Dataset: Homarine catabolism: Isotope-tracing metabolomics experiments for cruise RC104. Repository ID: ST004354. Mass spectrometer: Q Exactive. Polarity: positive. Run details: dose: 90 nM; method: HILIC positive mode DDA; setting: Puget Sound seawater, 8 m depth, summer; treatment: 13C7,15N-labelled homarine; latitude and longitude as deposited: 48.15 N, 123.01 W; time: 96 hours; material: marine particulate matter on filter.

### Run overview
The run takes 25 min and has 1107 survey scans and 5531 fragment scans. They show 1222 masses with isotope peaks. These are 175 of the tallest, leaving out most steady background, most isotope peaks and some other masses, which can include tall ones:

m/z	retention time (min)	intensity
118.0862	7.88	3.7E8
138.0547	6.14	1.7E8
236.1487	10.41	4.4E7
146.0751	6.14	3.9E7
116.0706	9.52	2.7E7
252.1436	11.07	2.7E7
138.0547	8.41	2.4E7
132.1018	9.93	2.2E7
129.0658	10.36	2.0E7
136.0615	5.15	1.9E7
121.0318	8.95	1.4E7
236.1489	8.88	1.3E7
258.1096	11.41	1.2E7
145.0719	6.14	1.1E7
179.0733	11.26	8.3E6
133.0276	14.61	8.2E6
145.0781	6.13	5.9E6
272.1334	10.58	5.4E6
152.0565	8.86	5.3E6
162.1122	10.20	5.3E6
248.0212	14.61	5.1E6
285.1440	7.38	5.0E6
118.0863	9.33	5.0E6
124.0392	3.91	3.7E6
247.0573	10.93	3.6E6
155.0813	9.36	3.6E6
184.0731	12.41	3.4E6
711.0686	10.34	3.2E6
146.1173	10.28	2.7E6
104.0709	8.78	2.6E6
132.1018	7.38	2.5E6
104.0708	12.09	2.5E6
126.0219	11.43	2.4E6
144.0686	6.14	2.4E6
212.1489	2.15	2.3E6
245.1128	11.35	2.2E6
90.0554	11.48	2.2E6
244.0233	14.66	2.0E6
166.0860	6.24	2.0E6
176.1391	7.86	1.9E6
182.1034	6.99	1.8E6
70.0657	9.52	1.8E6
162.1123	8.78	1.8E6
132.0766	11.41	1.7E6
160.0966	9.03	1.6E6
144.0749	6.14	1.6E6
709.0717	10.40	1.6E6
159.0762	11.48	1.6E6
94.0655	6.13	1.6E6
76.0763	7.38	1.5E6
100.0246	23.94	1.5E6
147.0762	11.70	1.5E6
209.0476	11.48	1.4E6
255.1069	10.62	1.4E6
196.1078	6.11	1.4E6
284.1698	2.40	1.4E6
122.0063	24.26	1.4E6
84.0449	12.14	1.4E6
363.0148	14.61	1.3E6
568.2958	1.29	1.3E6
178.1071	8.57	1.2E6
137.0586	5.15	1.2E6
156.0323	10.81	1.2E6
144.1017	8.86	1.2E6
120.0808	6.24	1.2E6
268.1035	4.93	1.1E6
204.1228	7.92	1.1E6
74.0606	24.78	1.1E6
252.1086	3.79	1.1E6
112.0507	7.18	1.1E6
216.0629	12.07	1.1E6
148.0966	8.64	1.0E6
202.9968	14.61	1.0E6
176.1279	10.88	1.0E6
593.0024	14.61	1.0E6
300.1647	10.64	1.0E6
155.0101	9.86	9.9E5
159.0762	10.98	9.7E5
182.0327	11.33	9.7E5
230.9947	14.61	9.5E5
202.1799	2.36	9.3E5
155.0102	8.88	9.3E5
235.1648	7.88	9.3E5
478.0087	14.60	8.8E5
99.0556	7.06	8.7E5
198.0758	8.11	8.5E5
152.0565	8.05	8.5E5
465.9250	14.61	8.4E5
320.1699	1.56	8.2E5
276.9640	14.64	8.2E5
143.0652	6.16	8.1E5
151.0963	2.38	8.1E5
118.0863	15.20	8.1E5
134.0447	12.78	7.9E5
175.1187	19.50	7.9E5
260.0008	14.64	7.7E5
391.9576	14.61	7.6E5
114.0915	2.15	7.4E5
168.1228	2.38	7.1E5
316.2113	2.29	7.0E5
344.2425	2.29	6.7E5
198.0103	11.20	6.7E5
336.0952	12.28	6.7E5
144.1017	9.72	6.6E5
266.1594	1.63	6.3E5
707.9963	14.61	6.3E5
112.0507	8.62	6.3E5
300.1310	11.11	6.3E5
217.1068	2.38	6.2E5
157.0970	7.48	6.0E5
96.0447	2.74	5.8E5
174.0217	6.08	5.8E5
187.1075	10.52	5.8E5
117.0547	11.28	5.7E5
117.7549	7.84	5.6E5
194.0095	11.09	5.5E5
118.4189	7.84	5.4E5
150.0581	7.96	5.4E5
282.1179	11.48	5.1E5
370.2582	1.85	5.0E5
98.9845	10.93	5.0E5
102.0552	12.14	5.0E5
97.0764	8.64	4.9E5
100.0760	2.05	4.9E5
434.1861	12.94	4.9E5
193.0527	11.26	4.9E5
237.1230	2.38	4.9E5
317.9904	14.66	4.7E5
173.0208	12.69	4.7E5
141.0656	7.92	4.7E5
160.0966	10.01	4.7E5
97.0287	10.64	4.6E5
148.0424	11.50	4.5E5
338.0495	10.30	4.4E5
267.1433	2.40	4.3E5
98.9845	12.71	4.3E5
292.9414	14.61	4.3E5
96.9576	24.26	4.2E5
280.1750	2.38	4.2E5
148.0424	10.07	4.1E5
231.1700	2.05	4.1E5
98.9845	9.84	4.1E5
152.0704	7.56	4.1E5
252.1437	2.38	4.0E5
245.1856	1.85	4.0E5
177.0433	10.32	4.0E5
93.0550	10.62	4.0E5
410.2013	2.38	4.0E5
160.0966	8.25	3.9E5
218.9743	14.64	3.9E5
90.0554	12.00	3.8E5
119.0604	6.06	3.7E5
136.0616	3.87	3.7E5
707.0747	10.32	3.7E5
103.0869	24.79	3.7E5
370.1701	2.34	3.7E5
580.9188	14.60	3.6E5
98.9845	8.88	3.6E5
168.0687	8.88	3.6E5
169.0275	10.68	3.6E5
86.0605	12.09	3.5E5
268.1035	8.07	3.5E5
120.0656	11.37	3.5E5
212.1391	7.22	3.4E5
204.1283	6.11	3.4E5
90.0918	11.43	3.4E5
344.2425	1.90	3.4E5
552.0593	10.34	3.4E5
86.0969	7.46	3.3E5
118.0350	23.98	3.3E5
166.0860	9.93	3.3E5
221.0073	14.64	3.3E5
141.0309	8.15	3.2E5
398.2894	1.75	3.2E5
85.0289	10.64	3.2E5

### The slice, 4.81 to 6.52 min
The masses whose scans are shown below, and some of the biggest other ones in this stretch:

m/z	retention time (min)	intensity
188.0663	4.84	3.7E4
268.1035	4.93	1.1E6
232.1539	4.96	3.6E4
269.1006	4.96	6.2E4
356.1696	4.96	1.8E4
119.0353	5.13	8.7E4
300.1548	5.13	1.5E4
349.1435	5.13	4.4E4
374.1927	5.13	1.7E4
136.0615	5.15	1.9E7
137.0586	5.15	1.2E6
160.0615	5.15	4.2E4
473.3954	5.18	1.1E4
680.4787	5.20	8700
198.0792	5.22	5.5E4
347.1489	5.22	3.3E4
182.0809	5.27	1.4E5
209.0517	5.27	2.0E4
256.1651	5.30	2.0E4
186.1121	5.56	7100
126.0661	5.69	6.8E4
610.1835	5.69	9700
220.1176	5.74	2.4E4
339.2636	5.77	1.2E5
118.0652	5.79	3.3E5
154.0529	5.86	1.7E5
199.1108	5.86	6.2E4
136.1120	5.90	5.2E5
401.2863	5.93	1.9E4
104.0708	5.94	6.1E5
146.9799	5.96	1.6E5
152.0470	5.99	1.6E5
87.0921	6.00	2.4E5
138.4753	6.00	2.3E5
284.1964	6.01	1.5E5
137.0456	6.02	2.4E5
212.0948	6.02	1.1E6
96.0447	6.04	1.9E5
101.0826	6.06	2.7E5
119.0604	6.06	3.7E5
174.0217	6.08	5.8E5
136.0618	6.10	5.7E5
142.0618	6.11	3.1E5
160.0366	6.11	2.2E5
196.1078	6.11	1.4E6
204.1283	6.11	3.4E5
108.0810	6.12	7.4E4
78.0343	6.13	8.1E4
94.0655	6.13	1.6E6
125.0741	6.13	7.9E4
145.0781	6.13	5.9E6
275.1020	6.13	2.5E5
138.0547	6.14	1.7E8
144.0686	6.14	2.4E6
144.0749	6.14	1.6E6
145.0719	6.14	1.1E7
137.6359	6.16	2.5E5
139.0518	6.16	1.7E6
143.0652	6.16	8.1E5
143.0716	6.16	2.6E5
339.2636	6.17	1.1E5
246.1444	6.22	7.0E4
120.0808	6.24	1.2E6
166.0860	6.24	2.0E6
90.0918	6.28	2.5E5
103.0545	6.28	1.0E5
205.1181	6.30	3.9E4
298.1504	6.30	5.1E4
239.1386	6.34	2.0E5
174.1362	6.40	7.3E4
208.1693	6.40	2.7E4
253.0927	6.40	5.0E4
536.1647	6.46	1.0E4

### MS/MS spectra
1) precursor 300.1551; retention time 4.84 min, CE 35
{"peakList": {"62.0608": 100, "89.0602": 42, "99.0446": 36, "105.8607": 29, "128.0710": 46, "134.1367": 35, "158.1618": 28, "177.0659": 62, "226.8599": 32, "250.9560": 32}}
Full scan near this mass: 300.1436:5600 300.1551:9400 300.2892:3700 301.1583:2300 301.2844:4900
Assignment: Best ion formula, uncertain: C13H22N3O5+. Another ion of the same compound would help confirm this. Confidence 0.84. The spectrum may be mixed.
Assigned peaks: 62.0608: C2H8NO+; 89.0602: C4H9O2+; 99.0446: C5H7O2+; 128.0710: C6H10NO2+

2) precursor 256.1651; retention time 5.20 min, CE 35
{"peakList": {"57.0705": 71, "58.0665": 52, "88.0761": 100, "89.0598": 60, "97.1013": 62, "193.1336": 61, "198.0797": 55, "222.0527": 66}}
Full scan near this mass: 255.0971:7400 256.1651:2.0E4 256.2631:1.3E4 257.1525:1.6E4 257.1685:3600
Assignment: Composition C12H22N3O3+; not identified further. Another ion of the same compound would help confirm this. Confidence 0.96.
Assigned peaks: 57.0705: C4H9+; 88.0761: C4H10NO+; 97.1013: C7H13+; 193.1336: C11H17N2O+

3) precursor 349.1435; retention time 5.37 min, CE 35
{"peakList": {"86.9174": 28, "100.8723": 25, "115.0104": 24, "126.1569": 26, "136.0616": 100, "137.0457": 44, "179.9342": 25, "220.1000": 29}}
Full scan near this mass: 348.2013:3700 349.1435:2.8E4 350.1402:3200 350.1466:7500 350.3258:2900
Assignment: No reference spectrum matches. Formula: undetermined. By mass alone: 137.0457 C5H5N4O+, 136.0616 C5H6N5+.

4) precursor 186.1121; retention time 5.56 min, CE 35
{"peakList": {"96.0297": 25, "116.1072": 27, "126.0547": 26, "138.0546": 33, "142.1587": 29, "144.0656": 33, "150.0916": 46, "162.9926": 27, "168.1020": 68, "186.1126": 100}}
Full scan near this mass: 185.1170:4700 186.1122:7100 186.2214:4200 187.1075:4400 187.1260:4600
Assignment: Composition C9H16NO3+; not identified further. Confidence 0.96.
Candidates for C9H15NO3 [M+H]+, with the chance of each: 3-[[5-(hydroxymethyl)furan-2-yl]methylamino]propan-1-ol, OCCCNCc1ccc(CO)o1 (0.10); not listed (0.90)
Assigned peaks: 116.1072: C6H14NO+; 126.0547: C6H8NO2+; 138.0546: C7H8NO2+; 144.0656: C6H10NO3+; 150.0916: C9H12NO+; 168.1020: C9H14NO2+; 186.1126: C9H16NO3+ precursor

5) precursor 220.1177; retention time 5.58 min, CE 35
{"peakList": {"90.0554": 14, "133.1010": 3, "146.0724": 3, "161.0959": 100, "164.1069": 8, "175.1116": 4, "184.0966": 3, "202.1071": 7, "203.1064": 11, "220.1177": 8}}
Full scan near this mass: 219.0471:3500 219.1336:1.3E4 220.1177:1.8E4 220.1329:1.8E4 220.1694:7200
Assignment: Best ion formula, uncertain: C9H18NO5+. The call may need more than this one scan. Some main peaks are unassigned, so the spectrum may be mixed. The spectrum may be mixed.

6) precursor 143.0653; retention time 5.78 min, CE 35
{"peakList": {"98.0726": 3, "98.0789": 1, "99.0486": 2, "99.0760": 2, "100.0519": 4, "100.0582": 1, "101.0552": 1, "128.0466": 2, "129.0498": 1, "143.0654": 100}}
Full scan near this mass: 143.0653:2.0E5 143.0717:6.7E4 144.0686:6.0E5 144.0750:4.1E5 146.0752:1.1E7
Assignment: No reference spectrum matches. Formula: undetermined. Precursor loses CO2 to 99.0760.

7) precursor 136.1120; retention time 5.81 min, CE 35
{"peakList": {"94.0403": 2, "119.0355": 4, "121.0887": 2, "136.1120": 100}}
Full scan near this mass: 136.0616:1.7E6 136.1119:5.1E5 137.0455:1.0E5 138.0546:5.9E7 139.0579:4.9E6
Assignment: Best ion formula, uncertain: C9H14N+. The spectrum may be mixed.

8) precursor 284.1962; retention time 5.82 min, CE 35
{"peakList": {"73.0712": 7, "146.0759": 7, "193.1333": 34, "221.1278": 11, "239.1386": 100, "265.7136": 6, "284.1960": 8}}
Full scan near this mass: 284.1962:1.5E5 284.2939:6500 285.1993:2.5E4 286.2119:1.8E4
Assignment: Best ion formula, uncertain: C14H26N3O3+. Confidence 0.86.
Assigned peaks: 193.1333: C11H17N2O+; 239.1386: C12H19N2O3+; 284.1960: C14H26N3O3+ precursor

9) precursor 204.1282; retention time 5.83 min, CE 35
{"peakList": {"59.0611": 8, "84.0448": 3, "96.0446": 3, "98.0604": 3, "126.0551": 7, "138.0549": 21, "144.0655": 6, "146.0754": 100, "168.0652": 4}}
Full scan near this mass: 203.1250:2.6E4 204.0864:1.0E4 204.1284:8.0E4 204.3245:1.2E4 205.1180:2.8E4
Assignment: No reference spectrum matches. Formula: undetermined.

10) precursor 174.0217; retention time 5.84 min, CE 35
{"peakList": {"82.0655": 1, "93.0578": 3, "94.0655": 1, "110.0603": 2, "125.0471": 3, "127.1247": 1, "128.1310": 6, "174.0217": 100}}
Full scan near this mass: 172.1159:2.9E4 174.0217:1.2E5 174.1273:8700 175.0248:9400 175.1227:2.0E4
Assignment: Likely formula C6H7NO3S ([M+H]+, ion C6H8NO3S+). Confidence 0.87.
Candidates for C6H7NO3S [M+H]+, with the chance of each: Metanilic acid, Nc1cccc(S(=O)(=O)O)c1 (0.38); 6-methylpyridine-3-sulfonic acid, Cc1ccc(S(=O)(=O)O)cn1 (0.07); Sulfanilic acid, Nc1ccc(S(=O)(=O)O)cc1 (0.07); not listed (0.48)
Assigned peaks: 82.0655: C5H8N+; 93.0578: C6H7N+•; 94.0655: C6H8N+; 110.0603: C6H8NO+; 125.0471: C6H7NO2+•; 174.0217: C6H8NO3S+ precursor

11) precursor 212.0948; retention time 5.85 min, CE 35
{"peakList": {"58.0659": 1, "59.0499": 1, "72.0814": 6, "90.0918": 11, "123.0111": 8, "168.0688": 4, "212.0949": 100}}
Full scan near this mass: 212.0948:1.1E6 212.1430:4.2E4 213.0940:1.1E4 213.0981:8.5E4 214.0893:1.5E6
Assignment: Composition C7H18NO4S+; not identified further. Confidence 1.00. Likely class: Organic sulfonic acids and derivatives.
Assigned peaks: 58.0659: C3H8N+; 59.0499: C3H7O+; 72.0814: C4H10N+; 90.0918: C4H12NO+; 123.0111: C3H7O3S+; 168.0688: C5H14NO3S+; 212.0949: C7H18NO4S+ precursor

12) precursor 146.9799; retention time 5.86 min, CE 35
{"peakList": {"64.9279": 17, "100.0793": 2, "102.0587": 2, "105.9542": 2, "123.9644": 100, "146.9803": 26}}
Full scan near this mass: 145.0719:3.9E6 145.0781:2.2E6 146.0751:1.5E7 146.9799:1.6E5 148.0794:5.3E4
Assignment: Reads as magnesium adduct ion (MgC2H4N2O2Cl+). Confidence 0.69.

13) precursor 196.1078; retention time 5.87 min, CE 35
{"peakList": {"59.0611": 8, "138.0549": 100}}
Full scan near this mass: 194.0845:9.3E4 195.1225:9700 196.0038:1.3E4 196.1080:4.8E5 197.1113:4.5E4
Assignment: Best ion formula, uncertain: C9H14N3O2+. Confidence 0.64.
Assigned peaks: 59.0611: C2H7N2+; 138.0549: C7H8NO2+

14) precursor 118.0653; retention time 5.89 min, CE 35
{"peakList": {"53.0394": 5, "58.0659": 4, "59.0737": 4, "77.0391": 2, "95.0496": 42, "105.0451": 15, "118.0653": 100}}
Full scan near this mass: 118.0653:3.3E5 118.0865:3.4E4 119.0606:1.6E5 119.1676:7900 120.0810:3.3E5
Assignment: Best ion formula, uncertain: C8H8N+.

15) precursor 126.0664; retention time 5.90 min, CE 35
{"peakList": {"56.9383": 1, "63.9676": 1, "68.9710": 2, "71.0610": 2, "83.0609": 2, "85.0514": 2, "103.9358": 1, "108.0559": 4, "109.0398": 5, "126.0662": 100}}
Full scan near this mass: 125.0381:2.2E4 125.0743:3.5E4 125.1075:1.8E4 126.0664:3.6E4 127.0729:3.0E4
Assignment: Tentatively 5-methylcytosine, Cc1cnc(=O)[nH]c1N (C5H7N3O, [M+H]+). Confidence 0.56.
Candidates for C5H7N3O [M+H]+, with the chance of each: 5-methylcytosine, Cc1cnc(=O)[nH]c1N (0.56); 1-Methylcytosine, Cn1ccc(N)nc1=O (0.09); 3-Methylcytosine, Cn1c(N)ccnc1=O (0.03); not listed (0.32)
Assigned peaks: 71.0610: C3H7N2+; 83.0609: C4H7N2+; 108.0559: C5H6N3+; 109.0398: C5H5N2O+; 126.0662: C5H8N3O+ precursor

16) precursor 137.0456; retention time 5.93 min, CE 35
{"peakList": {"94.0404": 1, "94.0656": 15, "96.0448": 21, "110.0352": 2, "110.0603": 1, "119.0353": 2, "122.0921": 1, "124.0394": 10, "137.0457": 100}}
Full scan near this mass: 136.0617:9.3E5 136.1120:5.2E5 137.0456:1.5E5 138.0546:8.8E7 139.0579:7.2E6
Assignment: Likely formula C5H4N4O ([M+H]+, ion C5H5N4O+).

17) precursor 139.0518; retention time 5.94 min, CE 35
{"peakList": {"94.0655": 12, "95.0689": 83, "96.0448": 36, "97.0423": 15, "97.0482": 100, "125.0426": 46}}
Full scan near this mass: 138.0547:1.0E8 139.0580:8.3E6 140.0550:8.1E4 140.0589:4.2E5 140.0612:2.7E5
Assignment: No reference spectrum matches. Formula: undetermined. By mass alone: 96.0448 C5H6NO+. The spectrum may be mixed.

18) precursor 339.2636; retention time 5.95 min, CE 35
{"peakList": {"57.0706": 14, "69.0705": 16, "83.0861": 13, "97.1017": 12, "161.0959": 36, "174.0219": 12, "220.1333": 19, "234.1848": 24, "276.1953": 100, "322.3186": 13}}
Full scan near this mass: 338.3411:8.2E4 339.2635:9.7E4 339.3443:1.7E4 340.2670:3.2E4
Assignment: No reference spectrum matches. Formula: undetermined. By mass alone: 97.1017 C7H13+, 83.0861 C6H11+.

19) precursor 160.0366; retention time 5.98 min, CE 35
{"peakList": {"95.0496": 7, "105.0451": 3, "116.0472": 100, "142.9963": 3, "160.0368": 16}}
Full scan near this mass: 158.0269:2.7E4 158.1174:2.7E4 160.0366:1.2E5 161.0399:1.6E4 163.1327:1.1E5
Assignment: [M+Na]+ of C7H7NO2, probably phenylcarbamic acid, O=C(O)Nc1ccccc1. Confidence 0.71.
Candidates for C7H7NO2 [M+Na]+, with the chance of each: phenylcarbamic acid, O=C(O)Nc1ccccc1 (0.71); not listed (0.29)
Assigned peaks: 95.0496: C6H7O+; 116.0472: C6H7NNa+; 160.0368: C7H7NNaO2+ precursor

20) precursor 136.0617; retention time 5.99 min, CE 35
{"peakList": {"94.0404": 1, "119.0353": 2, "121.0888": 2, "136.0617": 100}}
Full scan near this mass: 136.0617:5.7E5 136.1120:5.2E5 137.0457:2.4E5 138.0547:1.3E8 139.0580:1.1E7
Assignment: Composition C5H6N5+; not identified further. Confidence 0.96.
Assigned peaks: 94.0404: C4H4N3+; 119.0353: C5H3N4+; 136.0617: C5H6N5+ precursor

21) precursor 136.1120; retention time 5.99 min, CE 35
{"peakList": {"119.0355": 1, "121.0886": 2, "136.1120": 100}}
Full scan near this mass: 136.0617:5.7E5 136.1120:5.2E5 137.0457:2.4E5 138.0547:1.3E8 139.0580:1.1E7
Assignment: Composition C9H14N+; not identified further. A better scan would help confirm this. Confidence 0.98. The spectrum may be mixed.
Assigned peaks: 121.0886: C8H11N+•; 136.1120: C9H14N+ precursor

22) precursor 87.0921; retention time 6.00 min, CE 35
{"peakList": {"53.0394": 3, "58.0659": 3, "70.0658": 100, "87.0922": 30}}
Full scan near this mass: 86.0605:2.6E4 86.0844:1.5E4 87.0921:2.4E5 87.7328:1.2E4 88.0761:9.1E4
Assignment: Likely formula C4H10N2 ([M+H]+, ion C4H11N2+). Confidence 0.85.
Candidates for C4H10N2 [M+H]+, with the chance of each: 2-methylprop-1-ene-1,1-diamine, CC(C)=C(N)N (0.11); 1-imino-2-methylpropan-2-amine, CC(C)(N)C=N (0.04); but-3-ene-1,1-diamine, C=CCC(N)N (0.04); 2-(methylideneamino)propan-2-amine, C=NC(C)(C)N (0.04); pyrrolidin-3-amine, NC1CCNC1 (0.03); not listed (0.74)
Assigned peaks: 70.0658: C4H8N+; 87.0922: C4H11N2+ precursor

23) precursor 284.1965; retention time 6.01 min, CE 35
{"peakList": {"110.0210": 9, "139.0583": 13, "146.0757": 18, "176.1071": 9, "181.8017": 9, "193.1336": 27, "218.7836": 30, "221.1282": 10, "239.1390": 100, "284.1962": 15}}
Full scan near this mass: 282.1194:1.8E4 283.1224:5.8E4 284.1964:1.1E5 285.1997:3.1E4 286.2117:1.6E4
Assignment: Best ion formula, uncertain: C14H26N3O3+. A better scan would help confirm this. Confidence 0.86.
Assigned peaks: 176.1071: C11H14NO+; 193.1336: C11H17N2O+; 221.1282: C12H17N2O2+; 239.1390: C12H19N2O3+; 284.1962: C14H26N3O3+ precursor

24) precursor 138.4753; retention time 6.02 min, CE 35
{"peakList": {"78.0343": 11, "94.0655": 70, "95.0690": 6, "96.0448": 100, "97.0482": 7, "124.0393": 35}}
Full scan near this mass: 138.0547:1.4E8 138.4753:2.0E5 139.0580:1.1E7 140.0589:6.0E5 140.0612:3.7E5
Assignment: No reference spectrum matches. Formula: undetermined. The spectrum may be mixed.

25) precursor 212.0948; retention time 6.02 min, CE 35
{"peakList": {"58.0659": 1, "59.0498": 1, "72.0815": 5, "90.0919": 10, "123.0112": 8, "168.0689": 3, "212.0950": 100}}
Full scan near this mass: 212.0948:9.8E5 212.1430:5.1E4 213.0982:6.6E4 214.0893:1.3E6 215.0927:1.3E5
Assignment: Composition C7H18NO4S+; not identified further. Confidence 1.00. Likely class: Organic sulfonic acids and derivatives.
Assigned peaks: 58.0659: C3H8N+; 59.0498: C3H7O+; 72.0815: C4H10N+; 90.0919: C4H12NO+; 123.0112: C3H7O3S+; 168.0689: C5H14NO3S+; 212.0950: C7H18NO4S+ precursor

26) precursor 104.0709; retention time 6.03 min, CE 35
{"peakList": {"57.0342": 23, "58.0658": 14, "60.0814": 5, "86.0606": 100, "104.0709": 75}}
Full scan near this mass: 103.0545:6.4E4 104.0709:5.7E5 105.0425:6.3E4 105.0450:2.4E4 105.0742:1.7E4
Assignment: [M+H]+ of C4H9NO2, probably 3-aminoisobutanoic acid, CC(CN)C(=O)O. Confidence 0.80.
Candidates for C4H9NO2 [M+H]+, with the chance of each: 3-aminoisobutanoic acid, CC(CN)C(=O)O (0.80); not listed (0.20)
Assigned peaks: 57.0342: C3H5O+; 58.0658: C3H8N+; 60.0814: C3H10N+; 86.0606: C4H8NO+; 104.0709: C4H10NO2+ precursor

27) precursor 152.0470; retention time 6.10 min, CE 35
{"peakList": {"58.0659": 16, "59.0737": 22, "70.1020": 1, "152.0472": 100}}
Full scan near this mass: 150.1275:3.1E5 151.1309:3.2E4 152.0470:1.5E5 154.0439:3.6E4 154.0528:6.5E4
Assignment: Tentatively Caprolactam, OC1=NCCCCC1 (C6H11NO, [M+K]+). Another ion of the same compound would help confirm this. Confidence 0.67.
Assigned peaks: 58.0659: C3H8N+; 152.0472: C6H11KNO+ precursor

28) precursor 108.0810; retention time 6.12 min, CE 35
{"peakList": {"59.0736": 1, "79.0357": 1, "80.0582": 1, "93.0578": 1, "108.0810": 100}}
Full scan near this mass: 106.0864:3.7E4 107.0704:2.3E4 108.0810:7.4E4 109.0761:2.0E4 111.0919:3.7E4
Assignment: Best ion formula, uncertain: C7H10N+. May be an in-source fragment.

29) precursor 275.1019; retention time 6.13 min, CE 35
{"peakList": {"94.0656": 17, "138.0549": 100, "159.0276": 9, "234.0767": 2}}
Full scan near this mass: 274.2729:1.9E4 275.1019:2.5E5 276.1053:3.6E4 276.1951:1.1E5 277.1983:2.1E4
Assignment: Appears at about the same time as scan 19, and the two masses fit one molecule, C7H7NO2, as [M+Na]+ there and [2M+H]+ here. The ion is then C14H15N2O4+.
Assigned peaks: 94.0656: C6H8N+; 138.0549: C7H8NO2+

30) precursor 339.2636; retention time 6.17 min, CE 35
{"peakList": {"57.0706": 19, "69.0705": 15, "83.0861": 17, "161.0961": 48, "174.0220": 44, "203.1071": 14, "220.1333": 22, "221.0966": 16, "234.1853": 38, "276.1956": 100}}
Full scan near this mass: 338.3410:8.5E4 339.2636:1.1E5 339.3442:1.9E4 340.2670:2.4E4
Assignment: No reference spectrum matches. Formula: undetermined. By mass alone: 83.0861 C6H11+.

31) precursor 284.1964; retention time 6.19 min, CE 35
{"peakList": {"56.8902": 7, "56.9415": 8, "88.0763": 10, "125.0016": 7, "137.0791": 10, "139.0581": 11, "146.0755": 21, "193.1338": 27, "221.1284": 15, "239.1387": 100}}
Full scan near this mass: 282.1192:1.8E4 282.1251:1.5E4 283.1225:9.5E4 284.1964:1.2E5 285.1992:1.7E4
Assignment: Best ion formula, uncertain: C14H26N3O3+. Confidence 0.86.
Assigned peaks: 88.0763: C4H10NO+; 193.1338: C11H17N2O+; 221.1284: C12H17N2O2+; 239.1387: C12H19N2O3+

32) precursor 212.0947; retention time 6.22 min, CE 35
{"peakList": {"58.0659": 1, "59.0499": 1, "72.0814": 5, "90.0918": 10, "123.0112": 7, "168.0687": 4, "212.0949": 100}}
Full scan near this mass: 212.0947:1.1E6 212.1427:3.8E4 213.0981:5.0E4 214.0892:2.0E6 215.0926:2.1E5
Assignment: Composition C7H18NO4S+; not identified further. Confidence 1.00. Likely class: Organic sulfonic acids and derivatives.
Assigned peaks: 58.0659: C3H8N+; 59.0499: C3H7O+; 72.0814: C4H10N+; 90.0918: C4H12NO+; 123.0112: C3H7O3S+; 168.0687: C5H14NO3S+; 212.0949: C7H18NO4S+ precursor

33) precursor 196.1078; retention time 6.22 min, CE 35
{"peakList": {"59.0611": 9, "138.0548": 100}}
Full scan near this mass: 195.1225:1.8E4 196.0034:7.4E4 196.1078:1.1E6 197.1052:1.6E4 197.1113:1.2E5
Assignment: Best ion formula, uncertain: C9H14N3O2+. Confidence 0.64.
Assigned peaks: 59.0611: C2H7N2+; 138.0548: C7H8NO2+

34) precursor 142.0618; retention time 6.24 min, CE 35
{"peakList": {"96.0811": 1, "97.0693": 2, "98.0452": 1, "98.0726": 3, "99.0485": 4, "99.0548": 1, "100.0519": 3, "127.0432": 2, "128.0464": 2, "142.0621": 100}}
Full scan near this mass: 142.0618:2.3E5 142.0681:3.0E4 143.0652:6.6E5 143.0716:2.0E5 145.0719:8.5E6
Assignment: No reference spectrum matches. Formula: undetermined. Precursor loses C2H2O to 100.0519, CO2 to 98.0726.

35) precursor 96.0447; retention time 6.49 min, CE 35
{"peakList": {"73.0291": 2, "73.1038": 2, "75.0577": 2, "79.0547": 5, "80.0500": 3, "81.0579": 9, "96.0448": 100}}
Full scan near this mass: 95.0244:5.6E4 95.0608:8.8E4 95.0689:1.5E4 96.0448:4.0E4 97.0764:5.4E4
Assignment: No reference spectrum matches. Formula: undetermined. By mass alone: 80.0500 C5H6N+.

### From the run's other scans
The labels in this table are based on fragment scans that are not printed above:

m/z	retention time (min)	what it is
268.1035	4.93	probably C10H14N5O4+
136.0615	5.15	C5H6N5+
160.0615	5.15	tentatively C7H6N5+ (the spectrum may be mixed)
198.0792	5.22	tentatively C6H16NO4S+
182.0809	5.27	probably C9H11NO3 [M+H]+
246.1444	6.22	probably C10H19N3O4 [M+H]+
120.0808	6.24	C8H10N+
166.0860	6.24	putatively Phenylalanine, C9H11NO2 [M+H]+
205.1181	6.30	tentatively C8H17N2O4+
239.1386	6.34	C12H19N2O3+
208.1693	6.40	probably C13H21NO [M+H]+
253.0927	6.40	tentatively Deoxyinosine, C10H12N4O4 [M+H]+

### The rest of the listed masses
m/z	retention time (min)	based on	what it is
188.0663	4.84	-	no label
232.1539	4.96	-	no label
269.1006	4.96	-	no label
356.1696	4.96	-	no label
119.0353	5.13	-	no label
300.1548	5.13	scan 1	tentatively C13H22N3O5+ (the spectrum may be mixed)
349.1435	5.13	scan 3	no label
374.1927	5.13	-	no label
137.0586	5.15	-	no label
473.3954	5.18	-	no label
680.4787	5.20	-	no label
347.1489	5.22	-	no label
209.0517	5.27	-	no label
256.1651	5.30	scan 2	probably C12H22N3O3+
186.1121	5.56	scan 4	C9H16NO3+
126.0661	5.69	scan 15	tentatively 5-methylcytosine, C5H7N3O [M+H]+
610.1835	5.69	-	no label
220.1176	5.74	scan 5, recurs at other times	tentatively C9H18NO5+ (the spectrum may be mixed) (perhaps background, or a peak's tail)
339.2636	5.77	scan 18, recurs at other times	no label (perhaps background, or a peak's tail)
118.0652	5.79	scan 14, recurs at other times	tentatively C8H8N+ (perhaps background, or a peak's tail)
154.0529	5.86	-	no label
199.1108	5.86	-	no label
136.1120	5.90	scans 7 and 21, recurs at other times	tentatively C9H14N+ (the spectrum may be mixed) (perhaps background, or a peak's tail)
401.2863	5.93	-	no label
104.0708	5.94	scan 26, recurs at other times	likely 3-aminoisobutanoic acid, C4H9NO2 [M+H]+ (perhaps background, or a peak's tail)
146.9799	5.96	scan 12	probably a magnesium adduct ion
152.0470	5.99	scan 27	tentatively Caprolactam, C6H11NO [M+K]+, usually a lab contaminant
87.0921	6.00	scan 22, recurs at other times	probably C4H10N2 [M+H]+ (perhaps background, or a peak's tail)
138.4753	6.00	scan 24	no label
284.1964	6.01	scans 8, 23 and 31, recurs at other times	tentatively C14H26N3O3+ (perhaps background, or a peak's tail)
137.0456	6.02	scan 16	probably C5H4N4O [M+H]+
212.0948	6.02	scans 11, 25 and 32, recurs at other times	C7H18NO4S+ (perhaps background, or a peak's tail)
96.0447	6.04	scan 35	no label
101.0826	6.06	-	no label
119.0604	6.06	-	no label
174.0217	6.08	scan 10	probably C6H7NO3S [M+H]+
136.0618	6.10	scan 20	C5H6N5+
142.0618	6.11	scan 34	no label
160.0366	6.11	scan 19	likely phenylcarbamic acid, C7H7NO2 [M+Na]+
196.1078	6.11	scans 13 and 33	tentatively C9H14N3O2+
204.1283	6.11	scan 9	no label
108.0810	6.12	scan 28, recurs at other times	tentatively C7H10N+ (perhaps background, or a peak's tail)
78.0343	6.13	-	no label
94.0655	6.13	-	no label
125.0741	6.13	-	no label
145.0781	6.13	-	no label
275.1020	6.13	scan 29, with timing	probably [2M+H]+ of the molecule that gives 160.0366 (likely phenylcarbamic acid)
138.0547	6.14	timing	probably [M+H]+ of the molecule that gives 160.0366 (likely phenylcarbamic acid)
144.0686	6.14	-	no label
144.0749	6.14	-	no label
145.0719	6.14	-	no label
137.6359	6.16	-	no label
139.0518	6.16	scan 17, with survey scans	probably an isotope peak of 138.0547
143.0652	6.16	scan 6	no label
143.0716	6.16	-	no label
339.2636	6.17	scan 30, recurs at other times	no label (perhaps background, or a peak's tail)
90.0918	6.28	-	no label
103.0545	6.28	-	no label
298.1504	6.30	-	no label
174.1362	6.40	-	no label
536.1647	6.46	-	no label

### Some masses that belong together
- At 6.11 min, 3 masses probably come from one molecule, likely phenylcarbamic acid (C7H7NO2): 160.0366 [M+Na]+, 138.0547 [M+H]+ and 275.1020 [2M+H]+.